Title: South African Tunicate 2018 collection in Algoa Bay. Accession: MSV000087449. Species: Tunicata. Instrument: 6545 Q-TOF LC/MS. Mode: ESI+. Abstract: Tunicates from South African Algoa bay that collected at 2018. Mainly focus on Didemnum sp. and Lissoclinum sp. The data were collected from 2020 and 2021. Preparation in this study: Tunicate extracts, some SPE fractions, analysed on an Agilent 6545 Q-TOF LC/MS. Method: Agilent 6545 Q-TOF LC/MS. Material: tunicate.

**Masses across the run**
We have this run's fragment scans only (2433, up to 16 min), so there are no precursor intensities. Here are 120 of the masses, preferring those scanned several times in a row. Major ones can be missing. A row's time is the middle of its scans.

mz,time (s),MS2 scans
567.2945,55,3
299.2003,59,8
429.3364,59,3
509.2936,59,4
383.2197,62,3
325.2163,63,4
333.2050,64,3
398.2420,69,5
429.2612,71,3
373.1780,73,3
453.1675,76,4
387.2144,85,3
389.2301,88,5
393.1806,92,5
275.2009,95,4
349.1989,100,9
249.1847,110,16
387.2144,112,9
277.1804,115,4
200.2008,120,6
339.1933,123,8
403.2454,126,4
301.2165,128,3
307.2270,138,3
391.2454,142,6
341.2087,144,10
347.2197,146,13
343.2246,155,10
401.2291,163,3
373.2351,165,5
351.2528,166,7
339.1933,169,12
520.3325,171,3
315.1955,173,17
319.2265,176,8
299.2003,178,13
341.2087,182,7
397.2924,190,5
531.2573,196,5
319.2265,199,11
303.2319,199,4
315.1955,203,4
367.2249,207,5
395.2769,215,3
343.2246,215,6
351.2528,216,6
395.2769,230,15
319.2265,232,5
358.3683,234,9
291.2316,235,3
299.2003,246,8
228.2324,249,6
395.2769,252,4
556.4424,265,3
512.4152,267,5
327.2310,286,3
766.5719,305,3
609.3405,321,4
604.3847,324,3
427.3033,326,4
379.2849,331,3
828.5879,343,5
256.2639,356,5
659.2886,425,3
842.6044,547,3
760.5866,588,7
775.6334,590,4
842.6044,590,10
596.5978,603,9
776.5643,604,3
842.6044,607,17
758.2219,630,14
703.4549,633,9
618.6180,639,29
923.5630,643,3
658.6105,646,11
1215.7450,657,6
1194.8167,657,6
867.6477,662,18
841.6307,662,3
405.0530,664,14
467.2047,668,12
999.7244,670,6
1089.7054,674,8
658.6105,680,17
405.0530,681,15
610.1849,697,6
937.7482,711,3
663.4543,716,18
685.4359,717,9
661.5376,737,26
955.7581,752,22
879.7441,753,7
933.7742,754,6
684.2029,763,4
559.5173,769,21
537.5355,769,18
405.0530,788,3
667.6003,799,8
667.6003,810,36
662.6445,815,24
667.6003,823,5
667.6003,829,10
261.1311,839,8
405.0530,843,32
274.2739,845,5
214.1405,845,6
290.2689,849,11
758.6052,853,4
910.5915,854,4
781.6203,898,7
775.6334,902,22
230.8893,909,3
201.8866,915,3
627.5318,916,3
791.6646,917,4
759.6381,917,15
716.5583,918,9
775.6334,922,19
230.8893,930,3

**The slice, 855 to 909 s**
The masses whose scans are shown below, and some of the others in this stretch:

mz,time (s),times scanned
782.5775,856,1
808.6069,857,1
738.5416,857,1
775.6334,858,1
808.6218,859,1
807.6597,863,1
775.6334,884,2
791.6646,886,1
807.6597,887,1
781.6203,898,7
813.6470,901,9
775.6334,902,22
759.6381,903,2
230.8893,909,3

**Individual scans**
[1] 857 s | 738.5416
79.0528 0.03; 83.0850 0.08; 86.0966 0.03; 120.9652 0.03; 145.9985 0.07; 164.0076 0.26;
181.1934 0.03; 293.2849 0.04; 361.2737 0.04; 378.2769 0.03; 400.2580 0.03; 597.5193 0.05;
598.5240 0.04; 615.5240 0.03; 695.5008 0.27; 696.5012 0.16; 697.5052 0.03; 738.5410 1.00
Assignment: Tentative composition C40H78NNaO7P+. Confidence 0.74. Class: Glycerophospholipids.
Assigned peaks: 83.0850: C6H11+ | 86.0966: C5H12N+ | 145.9985: C2H6NNaO3P+ | 164.0076: C2H8NNaO4P+ | 293.2849: C20H37O+ | 361.2737: C23H37O3+ | 400.2580: C19H40NNaO4P+ | 597.5193: C38H70NaO3+ loss of C2H8NO4P | 695.5008: C38H73NaO7P+ loss of C2H5N | 738.5410: C40H78NNaO7P+ (precursor)

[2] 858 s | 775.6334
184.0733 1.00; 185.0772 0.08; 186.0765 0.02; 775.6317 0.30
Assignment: A weak lead: SM 38:1;O3, C43H87N2O7P, [M+H]+. Confidence 0.64.
Assigned peaks: 184.0733: C5H15NO4P+ | 775.6317: C43H88N2O7P+ (precursor)

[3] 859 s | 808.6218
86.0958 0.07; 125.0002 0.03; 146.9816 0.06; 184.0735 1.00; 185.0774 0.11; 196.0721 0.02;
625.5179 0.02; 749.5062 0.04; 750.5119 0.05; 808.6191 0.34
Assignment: Tentative composition C47H87NO7P+.
Assigned peaks: 86.0958: C5H12N+ | 184.0735: C5H15NO4P+ | 808.6191: C47H87NO7P+ (precursor)

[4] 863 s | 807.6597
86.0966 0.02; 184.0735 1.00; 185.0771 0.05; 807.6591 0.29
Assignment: Composition C44H92N2O8P+; not identified further. Confidence 1.00. Class: Glycerophospholipids.
Assigned peaks: 184.0735: C5H15NO4P+ | 807.6591: C44H92N2O8P+ (precursor)

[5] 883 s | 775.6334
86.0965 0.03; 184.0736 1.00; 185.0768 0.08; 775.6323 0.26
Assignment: Likely the lipid SM 38:1;O3 (C43H88N2O7P, [M]+). Confidence 0.85.
Assigned peaks: 184.0736: C5H15NO4P+ | 775.6323: C43H88N2O7P+ (precursor)

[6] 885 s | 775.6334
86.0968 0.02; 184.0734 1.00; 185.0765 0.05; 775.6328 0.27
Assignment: Likely the lipid SM 38:1;O3 (C43H88N2O7P, [M]+). Confidence 0.85.
Assigned peaks: 184.0734: C5H15NO4P+ | 775.6328: C43H88N2O7P+ (precursor)

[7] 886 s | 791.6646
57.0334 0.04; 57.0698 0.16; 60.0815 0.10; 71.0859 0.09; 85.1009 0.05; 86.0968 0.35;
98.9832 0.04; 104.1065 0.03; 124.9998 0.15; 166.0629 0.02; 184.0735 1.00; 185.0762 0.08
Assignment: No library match. Formula: undetermined. Fragments with one fitting formula: 86.0968 C5H12N+, 85.1009 C6H13+, 71.0859 C5H11+, 60.0815 C3H10N+, 57.0698 C4H9+.

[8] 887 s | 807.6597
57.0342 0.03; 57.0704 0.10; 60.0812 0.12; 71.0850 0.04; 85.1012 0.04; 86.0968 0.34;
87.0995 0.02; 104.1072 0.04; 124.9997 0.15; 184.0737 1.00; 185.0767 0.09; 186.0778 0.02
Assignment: Composition C44H92N2O8P+; not identified further. Confidence 1.00. Class: Glycerophospholipids.
Assigned peaks: 57.0704: C4H9+ | 60.0812: C3H10N+ | 86.0968: C5H12N+ | 124.9997: C2H6O4P+ | 184.0737: C5H15NO4P+

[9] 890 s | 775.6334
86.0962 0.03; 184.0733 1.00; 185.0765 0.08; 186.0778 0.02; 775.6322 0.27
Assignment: Likely the lipid SM 38:1;O3 (C43H88N2O7P, [M]+). Confidence 0.85.
Assigned peaks: 184.0733: C5H15NO4P+ | 775.6322: C43H88N2O7P+ (precursor)

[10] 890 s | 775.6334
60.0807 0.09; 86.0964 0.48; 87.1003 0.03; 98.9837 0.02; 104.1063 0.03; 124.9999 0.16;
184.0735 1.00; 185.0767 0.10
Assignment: Likely the lipid SM 38:1;O3 (C43H88N2O7P, [M]+). Confidence 0.82.
Assigned peaks: 60.0807: C3H10N+ | 86.0964: C5H12N+ | 124.9999: C2H6O4P+ | 184.0735: C5H15NO4P+

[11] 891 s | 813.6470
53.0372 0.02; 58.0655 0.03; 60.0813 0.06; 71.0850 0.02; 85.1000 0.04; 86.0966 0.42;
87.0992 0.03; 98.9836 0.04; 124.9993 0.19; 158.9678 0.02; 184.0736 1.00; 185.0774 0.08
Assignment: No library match. Formula: undetermined. Fragments with one fitting formula: 86.0966 C5H12N+, 60.0813 C3H10N+.

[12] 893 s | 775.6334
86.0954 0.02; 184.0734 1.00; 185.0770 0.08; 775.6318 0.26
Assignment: Likely the lipid SM 38:1;O3 (C43H88N2O7P, [M]+). Confidence 0.85.
Assigned peaks: 184.0734: C5H15NO4P+ | 775.6318: C43H88N2O7P+ (precursor)

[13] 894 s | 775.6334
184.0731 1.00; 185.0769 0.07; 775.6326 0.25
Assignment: Likely the lipid SM 38:1;O3 (C43H88N2O7P, [M]+). Confidence 0.85.
Assigned peaks: 184.0731: C5H15NO4P+ | 775.6326: C43H88N2O7P+ (precursor)

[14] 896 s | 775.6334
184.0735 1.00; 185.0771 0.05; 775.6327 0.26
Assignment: Likely the lipid SM 38:1;O3 (C43H88N2O7P, [M]+). Confidence 0.85.
Assigned peaks: 184.0735: C5H15NO4P+ | 775.6327: C43H88N2O7P+ (precursor)

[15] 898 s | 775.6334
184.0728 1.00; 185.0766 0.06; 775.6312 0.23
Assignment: A weak lead: SM 38:1;O3, C43H87N2O7P, [M+H]+. Confidence 0.64.
Assigned peaks: 184.0728: C5H15NO4P+ | 775.6312: C43H88N2O7P+ (precursor)

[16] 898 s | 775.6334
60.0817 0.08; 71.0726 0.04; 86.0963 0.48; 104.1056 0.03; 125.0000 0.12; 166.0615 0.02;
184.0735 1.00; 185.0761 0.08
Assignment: Likely the lipid SM 38:1;O3 (C43H88N2O7P, [M]+). Confidence 0.82.
Assigned peaks: 60.0817: C3H10N+ | 86.0963: C5H12N+ | 125.0000: C2H6O4P+ | 184.0735: C5H15NO4P+

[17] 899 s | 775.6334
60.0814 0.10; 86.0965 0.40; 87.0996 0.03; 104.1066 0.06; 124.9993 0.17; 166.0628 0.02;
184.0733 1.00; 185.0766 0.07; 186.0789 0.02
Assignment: Likely the lipid SM 38:1;O3 (C43H88N2O7P, [M]+). Confidence 0.82.
Assigned peaks: 60.0814: C3H10N+ | 86.0965: C5H12N+ | 104.1066: C5H14NO+ | 124.9993: C2H6O4P+ | 184.0733: C5H15NO4P+

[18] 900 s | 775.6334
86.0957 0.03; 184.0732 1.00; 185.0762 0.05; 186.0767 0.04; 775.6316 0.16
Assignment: Likely the lipid SM 38:1;O3 (C43H88N2O7P, [M]+). Confidence 0.85.
Assigned peaks: 184.0732: C5H15NO4P+ | 775.6316: C43H88N2O7P+ (precursor)

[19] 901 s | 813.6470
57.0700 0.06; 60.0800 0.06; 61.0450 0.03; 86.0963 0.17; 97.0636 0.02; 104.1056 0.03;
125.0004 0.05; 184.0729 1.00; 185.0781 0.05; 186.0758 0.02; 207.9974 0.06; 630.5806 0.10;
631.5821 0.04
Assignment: Tentative composition C44H91N2NaO7P+. Confidence 0.67.
Assigned peaks: 57.0700: C4H9+ | 60.0800: C3H10N+ | 86.0963: C5H12N+ | 207.9974: C3H8NNaO6P+

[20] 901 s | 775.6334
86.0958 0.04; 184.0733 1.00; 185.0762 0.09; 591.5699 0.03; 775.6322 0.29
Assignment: Likely the lipid SM 38:1;O3 (C43H88N2O7P, [M]+). Confidence 0.85.
Assigned peaks: 184.0733: C5H15NO4P+ | 775.6322: C43H88N2O7P+ (precursor)

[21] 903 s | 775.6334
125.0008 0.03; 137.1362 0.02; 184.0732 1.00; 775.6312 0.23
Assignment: Likely the lipid SM 38:1;O3 (C43H87N2O7P, [M+H]+). Confidence 0.82.
Assigned peaks: 184.0732: C5H15NO4P+ | 775.6312: C43H88N2O7P+ (precursor)

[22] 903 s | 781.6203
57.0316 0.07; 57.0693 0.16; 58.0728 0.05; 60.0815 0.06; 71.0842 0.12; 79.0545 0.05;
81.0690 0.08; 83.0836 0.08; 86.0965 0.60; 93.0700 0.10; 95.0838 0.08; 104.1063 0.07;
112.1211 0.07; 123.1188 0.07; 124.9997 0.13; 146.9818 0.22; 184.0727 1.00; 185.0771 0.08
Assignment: A weak lead: SM 40:4;O2, C45H85N2O6P, [M+H]+. This scan alone may not settle the call. Confidence 0.69.
Assigned peaks: 57.0693: C4H9+ | 60.0815: C3H10N+ | 79.0545: C6H7+ | 81.0690: C6H9+ | 86.0965: C5H12N+ | 93.0700: C7H9+ | 104.1063: C5H14NO+ | 124.9997: C2H6O4P+ | 184.0727: C5H15NO4P+

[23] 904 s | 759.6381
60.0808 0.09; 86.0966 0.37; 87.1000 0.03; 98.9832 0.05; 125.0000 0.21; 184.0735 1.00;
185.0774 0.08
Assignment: Lipid: SM 38:1;O2 (C43H87N2O6P, [M+H]+).
Assigned peaks: 60.0808: C3H10N+ | 86.0966: C5H12N+ | 98.9832: H4O4P+ | 125.0000: C2H6O4P+ | 184.0735: C5H15NO4P+

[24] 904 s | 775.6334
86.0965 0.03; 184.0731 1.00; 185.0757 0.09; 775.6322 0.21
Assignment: Likely the lipid SM 38:1;O3 (C43H88N2O7P, [M]+). Confidence 0.85.
Assigned peaks: 184.0731: C5H15NO4P+ | 775.6322: C43H88N2O7P+ (precursor)

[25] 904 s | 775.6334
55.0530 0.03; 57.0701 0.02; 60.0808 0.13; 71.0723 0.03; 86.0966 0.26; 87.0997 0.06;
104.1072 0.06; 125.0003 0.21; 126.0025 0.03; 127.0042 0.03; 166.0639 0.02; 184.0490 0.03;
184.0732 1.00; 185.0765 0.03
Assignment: Likely the lipid SM 38:1;O3 (C43H88N2O7P, [M]+). Confidence 0.80.
Assigned peaks: 60.0808: C3H10N+ | 86.0966: C5H12N+ | 104.1072: C5H14NO+ | 125.0003: C2H6O4P+ | 184.0732: C5H15NO4P+

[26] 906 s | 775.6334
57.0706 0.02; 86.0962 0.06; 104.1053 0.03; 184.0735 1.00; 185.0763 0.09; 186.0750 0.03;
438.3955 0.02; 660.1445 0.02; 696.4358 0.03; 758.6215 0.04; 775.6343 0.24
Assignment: Likely the lipid SM 38:1;O3 (C43H88N2O7P, [M]+). Confidence 0.84.
Assigned peaks: 86.0962: C5H12N+ | 184.0735: C5H15NO4P+ | 775.6343: C43H88N2O7P+ (precursor)

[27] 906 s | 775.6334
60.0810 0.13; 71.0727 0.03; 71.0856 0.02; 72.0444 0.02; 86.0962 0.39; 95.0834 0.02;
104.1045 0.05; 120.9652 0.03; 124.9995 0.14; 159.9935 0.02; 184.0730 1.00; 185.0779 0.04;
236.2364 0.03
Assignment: Likely the lipid SM 38:1;O3 (C43H88N2O7P, [M]+). Confidence 0.81.
Assigned peaks: 60.0810: C3H10N+ | 86.0962: C5H12N+ | 124.9995: C2H6O4P+ | 184.0730: C5H15NO4P+

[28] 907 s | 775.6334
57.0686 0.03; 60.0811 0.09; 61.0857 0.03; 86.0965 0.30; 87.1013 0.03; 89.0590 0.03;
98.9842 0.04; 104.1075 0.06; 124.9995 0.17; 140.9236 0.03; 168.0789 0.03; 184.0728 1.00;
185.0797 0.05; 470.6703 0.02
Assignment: Composition C43H88N2O7P+; not identified further. This scan alone may not settle the call. Confidence 0.95.
Assigned peaks: 60.0811: C3H10N+ | 86.0965: C5H12N+ | 104.1075: C5H14NO+ | 124.9995: C2H6O4P+ | 184.0728: C5H15NO4P+ | 185.0797: C9H13O4+

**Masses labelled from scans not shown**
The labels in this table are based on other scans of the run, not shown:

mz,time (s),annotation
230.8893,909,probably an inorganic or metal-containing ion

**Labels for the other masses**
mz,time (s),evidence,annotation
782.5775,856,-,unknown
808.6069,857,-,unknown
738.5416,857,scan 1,tentatively C40H78NNaO7P+
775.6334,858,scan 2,"tentatively SM 38:1;O3, C43H87N2O7P [M+H]+"
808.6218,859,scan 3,tentatively C47H87NO7P+
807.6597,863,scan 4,C44H92N2O8P+
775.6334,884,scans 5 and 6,"likely SM 38:1;O3, C43H88N2O7P [M]+"
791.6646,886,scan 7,unknown
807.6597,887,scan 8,C44H92N2O8P+
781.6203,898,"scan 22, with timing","tentatively SM 40:4;O2, C45H85N2O6P [M+H]+, though it may just be [M+Na]+ of the molecule that gives 759.6381 (SM 38:1;O2)"
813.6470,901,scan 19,tentatively C44H91N2NaO7P+
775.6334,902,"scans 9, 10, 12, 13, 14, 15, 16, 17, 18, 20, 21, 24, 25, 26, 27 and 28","likely SM 38:1;O3, C43H88N2O7P [M]+"
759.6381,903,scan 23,"SM 38:1;O2, C43H87N2O6P [M+H]+"